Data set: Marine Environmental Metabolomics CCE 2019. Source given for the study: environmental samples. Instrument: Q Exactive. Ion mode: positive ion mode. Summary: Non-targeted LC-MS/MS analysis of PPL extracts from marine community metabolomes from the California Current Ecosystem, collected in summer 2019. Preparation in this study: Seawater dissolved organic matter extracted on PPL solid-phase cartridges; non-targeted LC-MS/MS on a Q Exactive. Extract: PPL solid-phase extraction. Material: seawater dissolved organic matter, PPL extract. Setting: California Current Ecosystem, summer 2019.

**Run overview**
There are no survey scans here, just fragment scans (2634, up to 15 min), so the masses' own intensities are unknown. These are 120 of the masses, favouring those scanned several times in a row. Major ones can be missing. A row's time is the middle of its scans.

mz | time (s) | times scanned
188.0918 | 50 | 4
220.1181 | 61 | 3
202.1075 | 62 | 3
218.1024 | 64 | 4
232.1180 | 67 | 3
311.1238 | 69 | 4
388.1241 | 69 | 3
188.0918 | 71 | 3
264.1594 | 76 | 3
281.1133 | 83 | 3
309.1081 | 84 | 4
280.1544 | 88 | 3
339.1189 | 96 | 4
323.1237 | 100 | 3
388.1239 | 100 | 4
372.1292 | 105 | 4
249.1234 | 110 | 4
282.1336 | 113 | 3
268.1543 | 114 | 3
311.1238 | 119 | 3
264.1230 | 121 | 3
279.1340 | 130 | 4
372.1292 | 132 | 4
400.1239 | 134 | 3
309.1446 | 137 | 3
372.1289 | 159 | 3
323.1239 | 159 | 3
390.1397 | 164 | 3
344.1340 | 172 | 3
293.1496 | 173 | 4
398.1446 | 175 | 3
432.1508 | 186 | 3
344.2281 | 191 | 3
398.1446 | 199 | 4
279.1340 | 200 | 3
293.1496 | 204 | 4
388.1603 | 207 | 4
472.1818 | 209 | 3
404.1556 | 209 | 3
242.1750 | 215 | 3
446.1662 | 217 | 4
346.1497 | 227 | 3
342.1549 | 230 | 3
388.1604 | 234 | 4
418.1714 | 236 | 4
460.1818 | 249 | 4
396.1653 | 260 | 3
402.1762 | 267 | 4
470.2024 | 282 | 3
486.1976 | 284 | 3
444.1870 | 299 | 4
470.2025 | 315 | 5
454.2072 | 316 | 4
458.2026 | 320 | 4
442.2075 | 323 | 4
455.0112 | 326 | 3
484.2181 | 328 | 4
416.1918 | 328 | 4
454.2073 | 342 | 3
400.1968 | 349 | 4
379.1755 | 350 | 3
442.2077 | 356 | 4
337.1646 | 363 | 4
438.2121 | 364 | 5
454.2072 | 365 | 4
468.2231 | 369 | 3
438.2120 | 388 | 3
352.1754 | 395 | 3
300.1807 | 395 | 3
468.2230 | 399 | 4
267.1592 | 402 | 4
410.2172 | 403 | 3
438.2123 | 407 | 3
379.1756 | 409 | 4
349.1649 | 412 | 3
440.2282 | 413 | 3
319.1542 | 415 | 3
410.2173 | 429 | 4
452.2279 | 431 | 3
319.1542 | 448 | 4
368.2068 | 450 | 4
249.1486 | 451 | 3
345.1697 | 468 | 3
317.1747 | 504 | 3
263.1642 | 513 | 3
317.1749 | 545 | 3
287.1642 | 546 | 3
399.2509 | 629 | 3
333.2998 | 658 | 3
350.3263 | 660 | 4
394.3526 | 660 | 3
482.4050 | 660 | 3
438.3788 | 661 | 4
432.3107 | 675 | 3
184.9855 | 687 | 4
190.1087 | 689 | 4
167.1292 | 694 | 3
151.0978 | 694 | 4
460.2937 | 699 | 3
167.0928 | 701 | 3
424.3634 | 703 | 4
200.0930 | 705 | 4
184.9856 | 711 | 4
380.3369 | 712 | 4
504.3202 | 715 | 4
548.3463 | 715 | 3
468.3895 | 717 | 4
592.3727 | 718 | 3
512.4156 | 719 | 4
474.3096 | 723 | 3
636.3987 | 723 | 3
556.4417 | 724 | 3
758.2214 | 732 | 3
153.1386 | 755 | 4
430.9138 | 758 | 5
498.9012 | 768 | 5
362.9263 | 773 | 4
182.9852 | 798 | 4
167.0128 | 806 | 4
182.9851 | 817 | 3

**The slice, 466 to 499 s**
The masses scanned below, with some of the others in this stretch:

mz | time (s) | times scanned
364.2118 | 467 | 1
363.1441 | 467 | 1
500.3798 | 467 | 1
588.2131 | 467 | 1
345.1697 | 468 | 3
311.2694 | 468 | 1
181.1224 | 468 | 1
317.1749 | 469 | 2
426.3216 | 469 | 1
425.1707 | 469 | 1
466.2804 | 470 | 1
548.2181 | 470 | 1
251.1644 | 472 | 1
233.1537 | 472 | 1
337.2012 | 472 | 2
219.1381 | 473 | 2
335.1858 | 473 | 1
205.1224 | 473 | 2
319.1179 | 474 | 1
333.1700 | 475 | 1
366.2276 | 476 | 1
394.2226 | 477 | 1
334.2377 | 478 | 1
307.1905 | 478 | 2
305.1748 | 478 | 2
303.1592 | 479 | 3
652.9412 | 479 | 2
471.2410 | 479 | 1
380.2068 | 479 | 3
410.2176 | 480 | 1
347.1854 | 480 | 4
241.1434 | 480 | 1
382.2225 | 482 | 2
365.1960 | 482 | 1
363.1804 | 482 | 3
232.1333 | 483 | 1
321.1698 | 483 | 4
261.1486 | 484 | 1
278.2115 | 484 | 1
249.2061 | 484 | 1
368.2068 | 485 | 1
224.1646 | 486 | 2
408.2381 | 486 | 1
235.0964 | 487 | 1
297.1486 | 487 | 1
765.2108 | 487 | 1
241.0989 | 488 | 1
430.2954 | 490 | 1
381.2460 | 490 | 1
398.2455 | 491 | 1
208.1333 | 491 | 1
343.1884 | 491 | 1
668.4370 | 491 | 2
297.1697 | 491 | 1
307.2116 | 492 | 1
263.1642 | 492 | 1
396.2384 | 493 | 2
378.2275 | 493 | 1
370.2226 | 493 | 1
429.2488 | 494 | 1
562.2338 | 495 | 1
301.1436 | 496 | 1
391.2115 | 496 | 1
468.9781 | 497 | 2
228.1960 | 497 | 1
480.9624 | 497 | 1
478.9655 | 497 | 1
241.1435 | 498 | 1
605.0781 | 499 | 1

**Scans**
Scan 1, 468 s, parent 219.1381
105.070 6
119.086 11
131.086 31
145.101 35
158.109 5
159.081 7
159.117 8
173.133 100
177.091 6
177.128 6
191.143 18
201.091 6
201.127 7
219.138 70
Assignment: Ion formula C14H19O2+; adduct and structure open. (p = 1.00).
Fragment ions:
  m/z 105.070 C8H9+
  m/z 119.086 C9H11+
  m/z 131.086 C10H11+ (loss of C4H8O2)
  m/z 159.081 C11H11O+ (loss of C3H8O)
  m/z 159.117 C12H15+ (loss of C2H4O2)
  m/z 173.133 C13H17+ (loss of CH2O2)
  m/z 177.091 C11H13O2+ (loss of C3H6)
  m/z 177.128 C12H17O+ (loss of C2H2O)
  m/z 191.143 C13H19O+ (loss of CO)
  m/z 201.127 C14H17O+ (loss of H2O)
  m/z 219.138 C14H19O2+ precursor

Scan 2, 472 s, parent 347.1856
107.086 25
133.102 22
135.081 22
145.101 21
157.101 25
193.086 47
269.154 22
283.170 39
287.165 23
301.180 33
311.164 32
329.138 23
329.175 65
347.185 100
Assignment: Ion formula C20H27O5+; adduct and structure open. (p = 0.99).
Fragment ions:
  m/z 107.086 C8H11+
  m/z 135.081 C9H11O+
  m/z 157.101 C12H13+
  m/z 193.086 C11H13O3+
  m/z 269.154 C18H21O2+ (loss of C2H6O3)
  m/z 283.170 C19H23O2+ (loss of CH2O2 + H2O)
  m/z 287.165 C18H23O3+ (loss of C2H4O2)
  m/z 301.180 C19H25O3+ (loss of CH2O2)
  m/z 329.175 C20H25O4+ (loss of H2O)
  m/z 347.185 C20H27O5+ precursor

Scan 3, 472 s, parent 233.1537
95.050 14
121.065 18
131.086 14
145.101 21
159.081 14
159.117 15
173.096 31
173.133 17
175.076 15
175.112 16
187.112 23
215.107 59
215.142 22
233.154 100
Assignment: Ion formula C15H21O2+; adduct and structure open. (p = 1.00).
Fragment ions:
  m/z 95.050 C6H7O+
  m/z 121.065 C8H9O+
  m/z 131.086 C10H11+
  m/z 159.081 C11H11O+ (loss of C4H10O)
  m/z 159.117 C12H15+ (loss of C3H6O2)
  m/z 173.096 C12H13O+ (loss of C3H8O)
  m/z 173.133 C13H17+ (loss of C2H4O2)
  m/z 175.076 C11H11O2+ (loss of C4H10)
  m/z 175.112 C12H15O+ (loss of C3H6O)
  m/z 187.112 C13H15O+ (loss of C2H6O)
  m/z 233.154 C15H21O2+ precursor

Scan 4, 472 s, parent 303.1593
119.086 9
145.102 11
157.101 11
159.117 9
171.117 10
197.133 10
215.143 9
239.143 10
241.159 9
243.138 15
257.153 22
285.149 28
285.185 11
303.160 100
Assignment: Ion formula C18H23O4+; adduct and structure open. (p = 1.00).
Fragment ions:
  m/z 119.086 C9H11+
  m/z 157.101 C12H13+
  m/z 159.117 C12H15+
  m/z 171.117 C13H15+
  m/z 197.133 C15H17+
  m/z 215.143 C15H19O+ (loss of C3H4O3)
  m/z 239.143 C17H19O+ (loss of CH2O2 + H2O)
  m/z 241.159 C17H21O+ (loss of CH2O3)
  m/z 243.138 C16H19O2+ (loss of C2H4O2)
  m/z 285.149 C18H21O3+ (loss of H2O)
  m/z 303.160 C18H23O4+ precursor

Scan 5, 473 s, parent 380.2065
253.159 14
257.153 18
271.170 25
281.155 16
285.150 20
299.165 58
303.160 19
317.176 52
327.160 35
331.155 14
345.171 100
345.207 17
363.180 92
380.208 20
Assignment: Likely formula C20H26O6 ([M+NH4]+, ion C20H30NO6+). (p = 0.98).
Fragment ions:
  m/z 253.159 C18H21O+
  m/z 271.170 C18H23O2+
  m/z 281.155 C19H21O2+
  m/z 285.150 C18H21O3+
  m/z 299.165 C19H23O3+
  m/z 303.160 C18H23O4+ (loss of C2H7NO2)
  m/z 317.176 C19H25O4+ (loss of CH5NO2)
  m/z 327.160 C20H23O4+ (loss of 2 H2O + NH3)
  m/z 331.155 C19H23O5+
  m/z 345.171 C20H25O5+ (loss of H2O + NH3)
  m/z 363.180 C20H27O6+ (loss of NH3)
  m/z 380.208 C20H30NO6+ precursor

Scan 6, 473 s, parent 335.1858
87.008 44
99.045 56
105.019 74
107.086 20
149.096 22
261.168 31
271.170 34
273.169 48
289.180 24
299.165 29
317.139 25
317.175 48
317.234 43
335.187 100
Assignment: Ion formula probably C19H27O5+. (p = 0.84).
Fragment ions:
  m/z 87.008 C3H3O3+
  m/z 99.045 C5H7O2+
  m/z 105.019 C3H5O4+
  m/z 107.086 C8H11+
  m/z 149.096 C10H13O+
  m/z 271.170 C18H23O2+ (loss of CH2O2 + H2O)
  m/z 289.180 C18H25O3+ (loss of CH2O2)
  m/z 299.165 C19H23O3+ (loss of 2 H2O)
  m/z 317.175 C19H25O4+ (loss of H2O)
  m/z 335.187 C19H27O5+ precursor

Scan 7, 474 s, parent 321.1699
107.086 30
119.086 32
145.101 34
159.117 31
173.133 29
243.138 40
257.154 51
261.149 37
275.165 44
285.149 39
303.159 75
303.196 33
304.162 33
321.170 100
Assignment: Likely formula C18H24O5 ([M+H]+, ion C18H25O5+). (p = 0.90).
Fragment ions:
  m/z 107.086 C8H11+
  m/z 119.086 C9H11+
  m/z 159.117 C12H15+
  m/z 173.133 C13H17+
  m/z 243.138 C16H19O2+ (loss of C2H6O3)
  m/z 257.154 C17H21O2+ (loss of CH2O2 + H2O)
  m/z 261.149 C16H21O3+ (loss of C2H4O2)
  m/z 275.165 C17H23O3+ (loss of CH2O2)
  m/z 285.149 C18H21O3+ (loss of 2 H2O)
  m/z 303.159 C18H23O4+ (loss of H2O)
  m/z 321.170 C18H25O5+ precursor

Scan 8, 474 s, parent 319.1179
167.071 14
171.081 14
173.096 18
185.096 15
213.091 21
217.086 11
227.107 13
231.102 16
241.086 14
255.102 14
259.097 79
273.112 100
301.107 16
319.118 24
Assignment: Likely formula C17H18O6 ([M+H]+, ion C17H19O6+). (p = 0.85).
Fragment ions:
  m/z 167.071 C9H11O3+
  m/z 171.081 C12H11O+
  m/z 173.096 C12H13O+
  m/z 185.096 C13H13O+
  m/z 213.091 C14H13O2+
  m/z 217.086 C13H13O3+
  m/z 227.107 C15H15O2+ (loss of C2H4O4)
  m/z 231.102 C14H15O3+ (loss of C3H4O3)
  m/z 241.086 C15H13O3+ (loss of C2H6O3)
  m/z 255.102 C16H15O3+ (loss of CH2O2 + H2O)
  m/z 259.097 C15H15O4+ (loss of C2H4O2)
  m/z 273.112 C16H17O4+ (loss of CH2O2)
  m/z 301.107 C17H17O5+ (loss of H2O)
  m/z 319.118 C17H19O6+ precursor

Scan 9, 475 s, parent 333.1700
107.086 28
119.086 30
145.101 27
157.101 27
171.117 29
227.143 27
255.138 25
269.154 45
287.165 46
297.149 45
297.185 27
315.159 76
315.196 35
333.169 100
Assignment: Ion formula C19H25O5+; adduct and structure open. (p = 1.00).
Fragment ions:
  m/z 107.086 C8H11+
  m/z 119.086 C9H11+
  m/z 157.101 C12H13+
  m/z 171.117 C13H15+
  m/z 227.143 C16H19O+
  m/z 255.138 C17H19O2+ (loss of C2H6O3)
  m/z 269.154 C18H21O2+ (loss of CH2O2 + H2O)
  m/z 287.165 C18H23O3+ (loss of CH2O2)
  m/z 297.149 C19H21O3+ (loss of 2 H2O)
  m/z 315.159 C19H23O4+ (loss of H2O)
  m/z 333.169 C19H25O5+ precursor

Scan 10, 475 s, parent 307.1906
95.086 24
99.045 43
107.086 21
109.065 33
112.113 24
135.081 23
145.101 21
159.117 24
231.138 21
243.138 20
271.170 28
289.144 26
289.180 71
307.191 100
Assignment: Ion formula C18H27O4+; adduct and structure open. (p = 1.00).
Fragment ions:
  m/z 95.086 C7H11+
  m/z 99.045 C5H7O2+
  m/z 107.086 C8H11+
  m/z 109.065 C7H9O+
  m/z 135.081 C9H11O+
  m/z 159.117 C12H15+
  m/z 271.170 C18H23O2+ (loss of 2 H2O)
  m/z 289.180 C18H25O3+ (loss of H2O)
  m/z 307.191 C18H27O4+ precursor

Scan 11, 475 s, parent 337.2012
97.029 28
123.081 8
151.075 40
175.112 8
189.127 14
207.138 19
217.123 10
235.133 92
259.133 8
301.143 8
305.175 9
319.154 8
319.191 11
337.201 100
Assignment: Ion formula C19H29O5+; adduct and structure open. (p = 1.00).
Fragment ions:
  m/z 97.029 C5H5O2+
  m/z 123.081 C8H11O+
  m/z 151.075 C9H11O2+
  m/z 175.112 C12H15O+
  m/z 189.127 C13H17O+
  m/z 207.138 C13H19O2+
  m/z 217.123 C14H17O2+
  m/z 235.133 C14H19O3+
  m/z 259.133 C16H19O3+
  m/z 305.175 C18H25O4+ (loss of CH4O)
  m/z 319.191 C19H27O4+ (loss of H2O)
  m/z 337.201 C19H29O5+ precursor

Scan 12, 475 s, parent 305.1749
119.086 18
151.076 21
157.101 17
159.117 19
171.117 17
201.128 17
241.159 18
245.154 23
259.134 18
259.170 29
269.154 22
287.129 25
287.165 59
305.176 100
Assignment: Ion formula C18H25O4+; adduct and structure open. (p = 1.00).
Fragment ions:
  m/z 119.086 C9H11+
  m/z 151.076 C9H11O2+
  m/z 157.101 C12H13+
  m/z 159.117 C12H15+
  m/z 171.117 C13H15+
  m/z 201.128 C14H17O+
  m/z 241.159 C17H21O+ (loss of CH2O2 + H2O)
  m/z 245.154 C16H21O2+ (loss of C2H4O2)
  m/z 259.134 C16H19O3+ (loss of C2H6O)
  m/z 259.170 C17H23O2+ (loss of CH2O2)
  m/z 269.154 C18H21O2+ (loss of 2 H2O)
  m/z 287.165 C18H23O3+ (loss of H2O)
  m/z 305.176 C18H25O4+ precursor

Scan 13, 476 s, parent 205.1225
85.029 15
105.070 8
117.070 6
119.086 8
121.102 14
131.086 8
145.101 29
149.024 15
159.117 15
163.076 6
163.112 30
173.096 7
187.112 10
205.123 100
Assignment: Ion formula C13H17O2+; adduct and structure open. (p = 1.00).
Fragment ions:
  m/z 85.029 C4H5O2+
  m/z 105.070 C8H9+
  m/z 117.070 C9H9+ (loss of C4H8O2)
  m/z 119.086 C9H11+ (loss of C4H6O2)
  m/z 121.102 C9H13+ (loss of C4H4O2)
  m/z 131.086 C10H11+ (loss of C3H6O2)
  m/z 159.117 C12H15+ (loss of CH2O2)
  m/z 163.076 C10H11O2+ (loss of C3H6)
  m/z 163.112 C11H15O+ (loss of C2H2O)
  m/z 173.096 C12H13O+ (loss of CH4O)
  m/z 187.112 C13H15O+ (loss of H2O)
  m/z 205.123 C13H17O2+ precursor

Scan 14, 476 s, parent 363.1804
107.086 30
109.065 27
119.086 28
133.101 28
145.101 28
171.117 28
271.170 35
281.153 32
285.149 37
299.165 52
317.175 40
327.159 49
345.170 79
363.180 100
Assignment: Ion formula C20H27O6+; adduct and structure open. (p = 1.00).
Fragment ions:
  m/z 107.086 C8H11+
  m/z 109.065 C7H9O+
  m/z 119.086 C9H11+
  m/z 171.117 C13H15+
  m/z 271.170 C18H23O2+ (loss of C2H4O4)
  m/z 285.149 C18H21O3+ (loss of C2H6O3)
  m/z 299.165 C19H23O3+ (loss of CH2O2 + H2O)
  m/z 317.175 C19H25O4+ (loss of CH2O2)
  m/z 327.159 C20H23O4+ (loss of 2 H2O)
  m/z 345.170 C20H25O5+ (loss of H2O)
  m/z 363.180 C20H27O6+ precursor

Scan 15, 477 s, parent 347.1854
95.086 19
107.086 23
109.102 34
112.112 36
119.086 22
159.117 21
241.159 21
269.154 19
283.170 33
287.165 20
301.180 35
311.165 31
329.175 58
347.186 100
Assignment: Neutral losses: H2O to 329.175, 2 H2O to 311.165, CH2O2 to 301.180, CH2O2 + H2O to 283.170. Fragments with one fitting formula: 159.117 C12H15+, 119.086 C9H11+, 112.112 C7H14N+, 109.102 C8H13+, 107.086 C8H11+, 95.086 C7H11+.

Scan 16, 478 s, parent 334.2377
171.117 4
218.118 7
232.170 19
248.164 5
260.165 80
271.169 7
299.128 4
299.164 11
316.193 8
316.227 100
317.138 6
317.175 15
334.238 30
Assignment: Likely formula C20H31NO3 ([M+H]+, ion C20H32NO3+). (p = 0.70).
Fragment ions:
  m/z 171.117 C13H15+
  m/z 218.118 C13H16NO2+
  m/z 232.170 C15H22NO+
  m/z 260.165 C16H22NO2+ (loss of C4H10O)
  m/z 271.169 C18H23O2+
  m/z 316.227 C20H30NO2+ (loss of H2O)
  m/z 334.238 C20H32NO3+ precursor

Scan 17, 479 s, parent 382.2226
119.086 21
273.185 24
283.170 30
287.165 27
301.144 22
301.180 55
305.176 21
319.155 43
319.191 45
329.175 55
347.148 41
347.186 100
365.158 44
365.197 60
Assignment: Likely formula C20H28O6 ([M+NH4]+, ion C20H32NO6+). (p = 0.98).
Fragment ions:
  m/z 119.086 C9H11+
  m/z 273.185 C18H25O2+
  m/z 283.170 C19H23O2+
  m/z 287.165 C18H23O3+
  m/z 301.144 C18H21O4+
  m/z 301.180 C19H25O3+
  m/z 305.176 C18H25O4+ (loss of C2H7NO2)
  m/z 319.155 C18H23O5+
  m/z 319.191 C19H27O4+ (loss of CH5NO2)
  m/z 329.175 C20H25O4+ (loss of 2 H2O + NH3)
  m/z 347.186 C20H27O5+ (loss of H2O + NH3)
  m/z 365.197 C20H29O6+ (loss of NH3)

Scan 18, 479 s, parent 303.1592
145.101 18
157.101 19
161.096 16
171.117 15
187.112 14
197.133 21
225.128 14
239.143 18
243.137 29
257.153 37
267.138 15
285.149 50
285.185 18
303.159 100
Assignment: Ion formula C18H23O4+; adduct and structure open. (p = 1.00).
Fragment ions:
  m/z 157.101 C12H13+
  m/z 161.096 C11H13O+
  m/z 171.117 C13H15+
  m/z 187.112 C13H15O+
  m/z 197.133 C15H17+
  m/z 225.128 C16H17O+ (loss of C2H6O3)
  m/z 239.143 C17H19O+ (loss of CH2O2 + H2O)
  m/z 267.138 C18H19O2+ (loss of 2 H2O)
  m/z 285.149 C18H21O3+ (loss of H2O)
  m/z 303.159 C18H23O4+ precursor

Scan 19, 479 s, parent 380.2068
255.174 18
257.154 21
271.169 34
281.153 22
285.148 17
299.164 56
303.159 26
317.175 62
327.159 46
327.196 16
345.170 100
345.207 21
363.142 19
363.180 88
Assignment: Likely formula C20H26O6 ([M+NH4]+, ion C20H30NO6+). (p = 0.97).
Fragment ions:
  m/z 255.174 C18H23O+
  m/z 257.154 C17H21O2+
  m/z 271.169 C18H23O2+
  m/z 285.148 C18H21O3+
  m/z 299.164 C19H23O3+
  m/z 303.159 C18H23O4+ (loss of C2H7NO2)
  m/z 317.175 C19H25O4+ (loss of CH5NO2)
  m/z 327.159 C20H23O4+ (loss of 2 H2O + NH3)
  m/z 345.170 C20H25O5+ (loss of H2O + NH3)
  m/z 363.180 C20H27O6+ (loss of NH3)

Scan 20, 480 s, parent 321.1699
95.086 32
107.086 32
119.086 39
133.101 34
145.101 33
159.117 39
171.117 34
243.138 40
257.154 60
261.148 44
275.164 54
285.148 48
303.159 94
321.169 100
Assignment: Likely formula C18H24O5 ([M+H]+, ion C18H25O5+). (p = 0.90).
Fragment ions:
  m/z 95.086 C7H11+
  m/z 107.086 C8H11+
  m/z 119.086 C9H11+
  m/z 159.117 C12H15+
  m/z 171.117 C13H15+
  m/z 243.138 C16H19O2+ (loss of C2H6O3)
  m/z 257.154 C17H21O2+ (loss of CH2O2 + H2O)
  m/z 275.164 C17H23O3+ (loss of CH2O2)
  m/z 285.148 C18H21O3+ (loss of 2 H2O)
  m/z 303.159 C18H23O4+ (loss of H2O)
  m/z 321.169 C18H25O5+ precursor

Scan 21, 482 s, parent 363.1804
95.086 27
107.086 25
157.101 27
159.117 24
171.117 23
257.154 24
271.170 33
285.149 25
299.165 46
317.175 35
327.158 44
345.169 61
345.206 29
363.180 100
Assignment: Likely formula C20H26O6 ([M+H]+, ion C20H27O6+). (p = 0.90).
Fragment ions:
  m/z 95.086 C7H11+
  m/z 107.086 C8H11+
  m/z 157.101 C12H13+
  m/z 159.117 C12H15+
  m/z 171.117 C13H15+
  m/z 257.154 C17H21O2+
  m/z 271.170 C18H23O2+ (loss of C2H4O4)
  m/z 285.149 C18H21O3+ (loss of C2H6O3)
  m/z 299.165 C19H23O3+ (loss of CH2O2 + H2O)
  m/z 317.175 C19H25O4+ (loss of CH2O2)
  m/z 363.180 C20H27O6+ precursor

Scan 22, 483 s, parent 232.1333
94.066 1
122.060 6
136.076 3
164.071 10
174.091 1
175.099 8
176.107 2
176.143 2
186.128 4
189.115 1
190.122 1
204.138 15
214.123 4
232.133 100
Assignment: Ion formula C14H18NO2+; adduct and structure open. (p = 1.00).
Fragment ions:
  m/z 94.066 C6H8N+
  m/z 122.060 C7H8NO+
  m/z 136.076 C8H10NO+ (loss of C6H8O)
  m/z 164.071 C9H10NO2+ (loss of C5H8)
  m/z 174.091 C11H12NO+ (loss of C3H6O)
  m/z 175.099 C11H13NO+•
  m/z 176.107 C11H14NO+ (loss of C3H4O)
  m/z 176.143 C12H18N+ (loss of C2O2)
  m/z 186.128 C13H16N+ (loss of CH2O2)
  m/z 204.138 C13H18NO+ (loss of CO)
  m/z 214.123 C14H16NO+ (loss of H2O)
  m/z 232.133 C14H18NO2+ precursor

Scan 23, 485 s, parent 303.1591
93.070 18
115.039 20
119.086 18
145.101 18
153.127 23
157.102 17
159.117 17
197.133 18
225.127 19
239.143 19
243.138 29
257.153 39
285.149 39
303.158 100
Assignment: Ion formula C18H23O4+; adduct and structure open. (p = 1.00).
Fragment ions:
  m/z 93.070 C7H9+
  m/z 115.039 C5H7O3+
  m/z 119.086 C9H11+
  m/z 153.127 C10H17O+
  m/z 157.102 C12H13+
  m/z 159.117 C12H15+
  m/z 197.133 C15H17+
  m/z 225.127 C16H17O+ (loss of C2H6O3)
  m/z 239.143 C17H19O+ (loss of CH2O2 + H2O)
  m/z 243.138 C16H19O2+ (loss of C2H4O2)
  m/z 285.149 C18H21O3+ (loss of H2O)
  m/z 303.158 C18H23O4+ precursor

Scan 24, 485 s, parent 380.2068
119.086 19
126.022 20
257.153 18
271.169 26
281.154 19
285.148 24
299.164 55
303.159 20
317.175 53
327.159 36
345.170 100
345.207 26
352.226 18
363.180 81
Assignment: Likely formula C20H26O6 ([M+NH4]+, ion C20H30NO6+).

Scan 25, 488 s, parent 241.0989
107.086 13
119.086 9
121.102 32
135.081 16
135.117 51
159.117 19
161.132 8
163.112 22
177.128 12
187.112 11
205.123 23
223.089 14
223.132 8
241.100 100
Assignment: Ion formula C13H18ClO2+; adduct and structure open. (p = 0.99).
Fragment ions:
  m/z 107.086 C8H11+
  m/z 119.086 C9H11+
  m/z 121.102 C9H13+
  m/z 135.081 C9H11O+
  m/z 135.117 C10H15+
  m/z 159.117 C12H15+ (loss of CH3ClO2)
  m/z 161.132 C12H17+ (loss of CHClO2)
  m/z 163.112 C11H15O+ (loss of C2H3ClO)
  m/z 177.128 C12H17O+ (loss of CHClO)
  m/z 187.112 C13H15O+
  m/z 205.123 C13H17O2+ (loss of HCl)
  m/z 223.089 C13H16ClO+ (loss of H2O)
  m/z 241.100 C13H18ClO2+ precursor

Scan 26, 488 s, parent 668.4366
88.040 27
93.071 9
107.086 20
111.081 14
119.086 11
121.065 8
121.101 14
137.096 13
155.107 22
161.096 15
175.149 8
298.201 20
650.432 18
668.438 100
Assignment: Ion formula C36H62NO10+; adduct and structure open. (p = 0.97).
Fragment ions:
  m/z 88.040 C3H6NO2+
  m/z 93.071 C7H9+
  m/z 107.086 C8H11+
  m/z 111.081 C7H11O+
  m/z 119.086 C9H11+
  m/z 121.065 C8H9O+
  m/z 121.101 C9H13+
  m/z 137.096 C9H13O+
  m/z 155.107 C9H15O2+
  m/z 161.096 C11H13O+
  m/z 175.149 C13H19+
  m/z 298.201 C16H28NO4+
  m/z 668.438 C36H62NO10+ precursor

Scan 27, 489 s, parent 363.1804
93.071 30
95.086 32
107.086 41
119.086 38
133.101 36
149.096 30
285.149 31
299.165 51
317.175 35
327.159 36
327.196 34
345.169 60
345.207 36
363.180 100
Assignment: Likely formula C20H26O6 ([M+H]+, ion C20H27O6+). (p = 0.91).
Fragment ions:
  m/z 93.071 C7H9+
  m/z 95.086 C7H11+
  m/z 107.086 C8H11+
  m/z 119.086 C9H11+
  m/z 149.096 C10H13O+
  m/z 285.149 C18H21O3+ (loss of C2H6O3)
  m/z 299.165 C19H23O3+ (loss of CH2O2 + H2O)
  m/z 317.175 C19H25O4+ (loss of CH2O2)
  m/z 363.180 C20H27O6+ precursor

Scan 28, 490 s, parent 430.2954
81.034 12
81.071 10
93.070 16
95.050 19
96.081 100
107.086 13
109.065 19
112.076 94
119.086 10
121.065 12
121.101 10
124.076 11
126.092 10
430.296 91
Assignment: Ion formula C26H40NO4+; adduct and structure open. (p = 1.00).
Fragment ions:
  m/z 81.034 C5H5O+
  m/z 81.071 C6H9+
  m/z 93.070 C7H9+
  m/z 95.050 C6H7O+
  m/z 96.081 C6H10N+
  m/z 107.086 C8H11+
  m/z 109.065 C7H9O+
  m/z 112.076 C6H10NO+
  m/z 119.086 C9H11+
  m/z 121.065 C8H9O+
  m/z 121.101 C9H13+
  m/z 124.076 C7H10NO+
  m/z 126.092 C7H12NO+
  m/z 430.296 C26H40NO4+ precursor

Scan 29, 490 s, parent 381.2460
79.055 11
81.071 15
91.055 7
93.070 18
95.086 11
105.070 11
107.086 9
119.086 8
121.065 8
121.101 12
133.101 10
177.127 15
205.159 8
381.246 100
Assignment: Precursor ion composition C22H37O3S+; no structure assigned.
Fragment ions:
  m/z 79.055 C6H7+
  m/z 81.071 C6H9+
  m/z 91.055 C7H7+
  m/z 93.070 C7H9+
  m/z 95.086 C7H11+
  m/z 105.070 C8H9+
  m/z 107.086 C8H11+
  m/z 119.086 C9H11+
  m/z 121.065 C8H9O+
  m/z 121.101 C9H13+
  m/z 177.127 C12H17O+
  m/z 205.159 C14H21O+
  m/z 381.246 C22H37O3S+ precursor

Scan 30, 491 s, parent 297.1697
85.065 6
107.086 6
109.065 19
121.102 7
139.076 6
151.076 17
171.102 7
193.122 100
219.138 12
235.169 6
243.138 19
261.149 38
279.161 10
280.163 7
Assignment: Likely formula C16H24O5 ([M+H]+, ion C16H25O5+). (p = 0.70).
Fragment ions:
  m/z 85.065 C5H9O+
  m/z 107.086 C8H11+
  m/z 109.065 C7H9O+
  m/z 121.102 C9H13+
  m/z 139.076 C8H11O2+
  m/z 151.076 C9H11O2+
  m/z 171.102 C9H15O3+
  m/z 193.122 C12H17O2+
  m/z 219.138 C14H19O2+ (loss of C2H6O3)
  m/z 235.169 C15H23O2+ (loss of CH2O3)
  m/z 243.138 C16H19O2+ (loss of 3 H2O)
  m/z 261.149 C16H21O3+ (loss of 2 H2O)
  m/z 279.161 C16H23O4+ (loss of H2O)

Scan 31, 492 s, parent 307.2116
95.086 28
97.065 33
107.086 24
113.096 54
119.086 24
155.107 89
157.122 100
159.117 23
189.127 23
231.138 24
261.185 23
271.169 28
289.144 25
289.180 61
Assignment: Likely formula C15H30O6 ([M+H]+, ion C15H31O6+). (p = 0.98).
Fragment ions:
  m/z 95.086 C7H11+
  m/z 97.065 C6H9O+
  m/z 107.086 C8H11+
  m/z 113.096 C7H13O+
  m/z 119.086 C9H11+
  m/z 155.107 C9H15O2+
  m/z 157.122 C9H17O2+
  m/z 159.117 C12H15+
  m/z 189.127 C13H17O+
Structure candidates for C15H30O6 [M+H]+, most likely first:
  2-[2-[2-(2-hydroxyethoxy)ethoxy]ethoxy]ethyl heptanoate, CCCCCCC(=O)OCCOCCOCCOCCO 44%
  something else 56%

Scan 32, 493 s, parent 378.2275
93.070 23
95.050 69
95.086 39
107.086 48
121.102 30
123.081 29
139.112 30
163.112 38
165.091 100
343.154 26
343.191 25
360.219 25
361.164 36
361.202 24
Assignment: Ion formula C21H32NO5+; adduct and structure open. (p = 0.97).
Fragment ions:
  m/z 93.070 C7H9+
  m/z 95.050 C6H7O+
  m/z 95.086 C7H11+
  m/z 107.086 C8H11+
  m/z 121.102 C9H13+
  m/z 123.081 C8H11O+
  m/z 139.112 C9H15O+
  m/z 163.112 C11H15O+
  m/z 165.091 C10H13O2+
  m/z 343.191 C21H27O4+ (loss of H2O + NH3)
  m/z 360.219 C21H30NO4+ (loss of H2O)
  m/z 361.202 C21H29O5+ (loss of NH3)

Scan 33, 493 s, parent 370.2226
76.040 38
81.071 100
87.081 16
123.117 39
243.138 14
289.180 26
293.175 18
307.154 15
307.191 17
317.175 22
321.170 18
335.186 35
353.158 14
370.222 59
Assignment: Ion formula C19H32NO6+; adduct and structure open. (p = 0.99).
Fragment ions:
  m/z 81.071 C6H9+
  m/z 87.081 C5H11O+
  m/z 123.117 C9H15+
  m/z 243.138 C16H19O2+
  m/z 289.180 C18H25O3+
  m/z 307.154 C17H23O5+
  m/z 307.191 C18H27O4+ (loss of CH5NO2)
  m/z 317.175 C19H25O4+ (loss of 2 H2O + NH3)
  m/z 321.170 C18H25O5+
  m/z 335.186 C19H27O5+ (loss of H2O + NH3)
  m/z 370.222 C19H32NO6+ precursor

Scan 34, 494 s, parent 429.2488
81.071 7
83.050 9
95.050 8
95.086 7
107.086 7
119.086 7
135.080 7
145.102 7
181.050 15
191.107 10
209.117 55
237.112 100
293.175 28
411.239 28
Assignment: Likely formula C22H36O8 ([M+H]+, ion C22H37O8+). (p = 0.92).
Fragment ions:
  m/z 81.071 C6H9+
  m/z 83.050 C5H7O+
  m/z 95.050 C6H7O+
  m/z 95.086 C7H11+
  m/z 107.086 C8H11+
  m/z 119.086 C9H11+
  m/z 135.080 C9H11O+
  m/z 181.050 C9H9O4+
  m/z 191.107 C12H15O2+
  m/z 209.117 C12H17O3+
  m/z 237.112 C13H17O4+
  m/z 411.239 C22H35O7+ (loss of H2O)

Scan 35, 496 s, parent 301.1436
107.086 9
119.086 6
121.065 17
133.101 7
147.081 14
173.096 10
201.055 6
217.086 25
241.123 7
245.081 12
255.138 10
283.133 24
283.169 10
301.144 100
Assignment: Ion formula C18H21O4+; adduct and structure open. (p = 0.99).
Fragment ions:
  m/z 107.086 C8H11+
  m/z 119.086 C9H11+
  m/z 121.065 C8H9O+
  m/z 147.081 C10H11O+
  m/z 173.096 C12H13O+
  m/z 201.055 C12H9O3+
  m/z 217.086 C13H13O3+ (loss of C5H8O)
  m/z 241.123 C16H17O2+ (loss of C2H4O2)
  m/z 245.081 C14H13O4+ (loss of C4H8)
  m/z 255.138 C17H19O2+ (loss of CH2O2)
  m/z 283.133 C18H19O3+ (loss of H2O)
  m/z 301.144 C18H21O4+ precursor

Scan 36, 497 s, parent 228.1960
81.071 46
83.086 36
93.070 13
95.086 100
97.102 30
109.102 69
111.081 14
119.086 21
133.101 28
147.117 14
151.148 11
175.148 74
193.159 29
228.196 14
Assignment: Ion formula C13H26NO2+; adduct and structure open. (p = 1.00). Likely class: Fatty Acyls.
Fragment ions:
  m/z 81.071 C6H9+
  m/z 83.086 C6H11+
  m/z 93.070 C7H9+
  m/z 95.086 C7H11+
  m/z 97.102 C7H13+
  m/z 109.102 C8H13+
  m/z 111.081 C7H11O+
  m/z 119.086 C9H11+
  m/z 147.117 C11H15+
  m/z 151.148 C11H19+ (loss of C2H7NO2)
  m/z 175.148 C13H19+ (loss of 2 H2O + NH3)
  m/z 193.159 C13H21O+ (loss of H2O + NH3)
  m/z 228.196 C13H26NO2+ precursor

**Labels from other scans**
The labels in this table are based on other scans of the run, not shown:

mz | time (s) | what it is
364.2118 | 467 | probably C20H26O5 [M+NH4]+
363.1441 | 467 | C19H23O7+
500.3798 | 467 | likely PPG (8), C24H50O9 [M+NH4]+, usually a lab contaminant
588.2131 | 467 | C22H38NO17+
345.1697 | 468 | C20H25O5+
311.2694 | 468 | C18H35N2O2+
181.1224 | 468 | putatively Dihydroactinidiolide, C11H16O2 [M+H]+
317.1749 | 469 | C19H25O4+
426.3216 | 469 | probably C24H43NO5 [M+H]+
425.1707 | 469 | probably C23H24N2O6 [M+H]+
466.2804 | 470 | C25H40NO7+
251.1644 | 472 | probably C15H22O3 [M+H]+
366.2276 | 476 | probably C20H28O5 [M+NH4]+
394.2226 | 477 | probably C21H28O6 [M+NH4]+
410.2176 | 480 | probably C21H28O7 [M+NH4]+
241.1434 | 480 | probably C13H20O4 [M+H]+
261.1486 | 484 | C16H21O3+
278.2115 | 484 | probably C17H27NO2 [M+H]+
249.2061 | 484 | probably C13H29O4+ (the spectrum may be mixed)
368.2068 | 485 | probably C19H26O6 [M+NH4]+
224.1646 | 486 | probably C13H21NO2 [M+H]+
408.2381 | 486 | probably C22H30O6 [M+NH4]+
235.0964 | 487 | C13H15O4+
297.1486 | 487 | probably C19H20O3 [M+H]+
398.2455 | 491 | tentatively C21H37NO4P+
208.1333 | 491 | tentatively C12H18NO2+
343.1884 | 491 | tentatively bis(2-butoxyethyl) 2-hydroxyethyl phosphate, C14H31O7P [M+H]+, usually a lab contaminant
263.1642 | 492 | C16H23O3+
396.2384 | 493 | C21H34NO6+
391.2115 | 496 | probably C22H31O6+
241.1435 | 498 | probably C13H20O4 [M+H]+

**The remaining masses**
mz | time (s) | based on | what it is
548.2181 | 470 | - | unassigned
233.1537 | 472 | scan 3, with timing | probably [M+H-H2O]+ of the molecule that gives 251.1644 (C15H22O3)
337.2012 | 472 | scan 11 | C19H29O5+
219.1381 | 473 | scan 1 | C14H19O2+
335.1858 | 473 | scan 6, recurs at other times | tentatively C19H27O5+ (perhaps background, or a peak's tail)
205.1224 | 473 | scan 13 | C13H17O2+
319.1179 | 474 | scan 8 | probably C17H18O6 [M+H]+
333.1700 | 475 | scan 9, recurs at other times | C19H25O5+ (perhaps background, or a peak's tail)
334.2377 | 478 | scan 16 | probably C20H31NO3 [M+H]+
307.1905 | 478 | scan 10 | C18H27O4+
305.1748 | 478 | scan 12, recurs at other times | C18H25O4+ (perhaps background, or a peak's tail)
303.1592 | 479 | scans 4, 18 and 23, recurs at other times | C18H23O4+ (perhaps background, or a peak's tail)
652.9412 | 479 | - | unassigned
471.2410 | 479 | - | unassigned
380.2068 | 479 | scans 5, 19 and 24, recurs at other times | probably C20H26O6 [M+NH4]+ (perhaps background, or a peak's tail)
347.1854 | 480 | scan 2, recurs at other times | C20H27O5+ (perhaps background, or a peak's tail)
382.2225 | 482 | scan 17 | probably C20H28O6 [M+NH4]+
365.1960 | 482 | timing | probably [M+H]+ of the molecule that gives 382.2225 (C20H28O6)
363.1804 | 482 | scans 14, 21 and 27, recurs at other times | probably C20H26O6 [M+H]+ (perhaps background, or a peak's tail)
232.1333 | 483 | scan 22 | C14H18NO2+
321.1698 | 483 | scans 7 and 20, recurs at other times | probably C18H24O5 [M+H]+ (perhaps background, or a peak's tail)
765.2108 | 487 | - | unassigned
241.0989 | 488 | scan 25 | C13H18ClO2+
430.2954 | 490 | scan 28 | C26H40NO4+
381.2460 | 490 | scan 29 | C22H37O3S+
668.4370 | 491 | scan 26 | C36H62NO10+
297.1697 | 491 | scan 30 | probably C16H24O5 [M+H]+
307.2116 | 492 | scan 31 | probably C15H30O6 [M+H]+
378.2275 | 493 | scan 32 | C21H32NO5+
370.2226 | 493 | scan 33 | C19H32NO6+
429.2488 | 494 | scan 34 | probably C22H36O8 [M+H]+
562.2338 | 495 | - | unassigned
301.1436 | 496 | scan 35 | C18H21O4+
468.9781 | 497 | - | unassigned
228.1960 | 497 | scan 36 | C13H26NO2+
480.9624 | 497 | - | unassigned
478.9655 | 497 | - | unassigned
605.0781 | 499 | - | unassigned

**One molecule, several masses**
- At 472 s, 2 masses probably come from one molecule, C15H22O3: 251.1644 [M+H]+ and 233.1537 [M+H-H2O]+.
- At 482 s, 2 masses probably come from one molecule, C20H28O6: 382.2225 [M+NH4]+ and 365.1960 [M+H]+.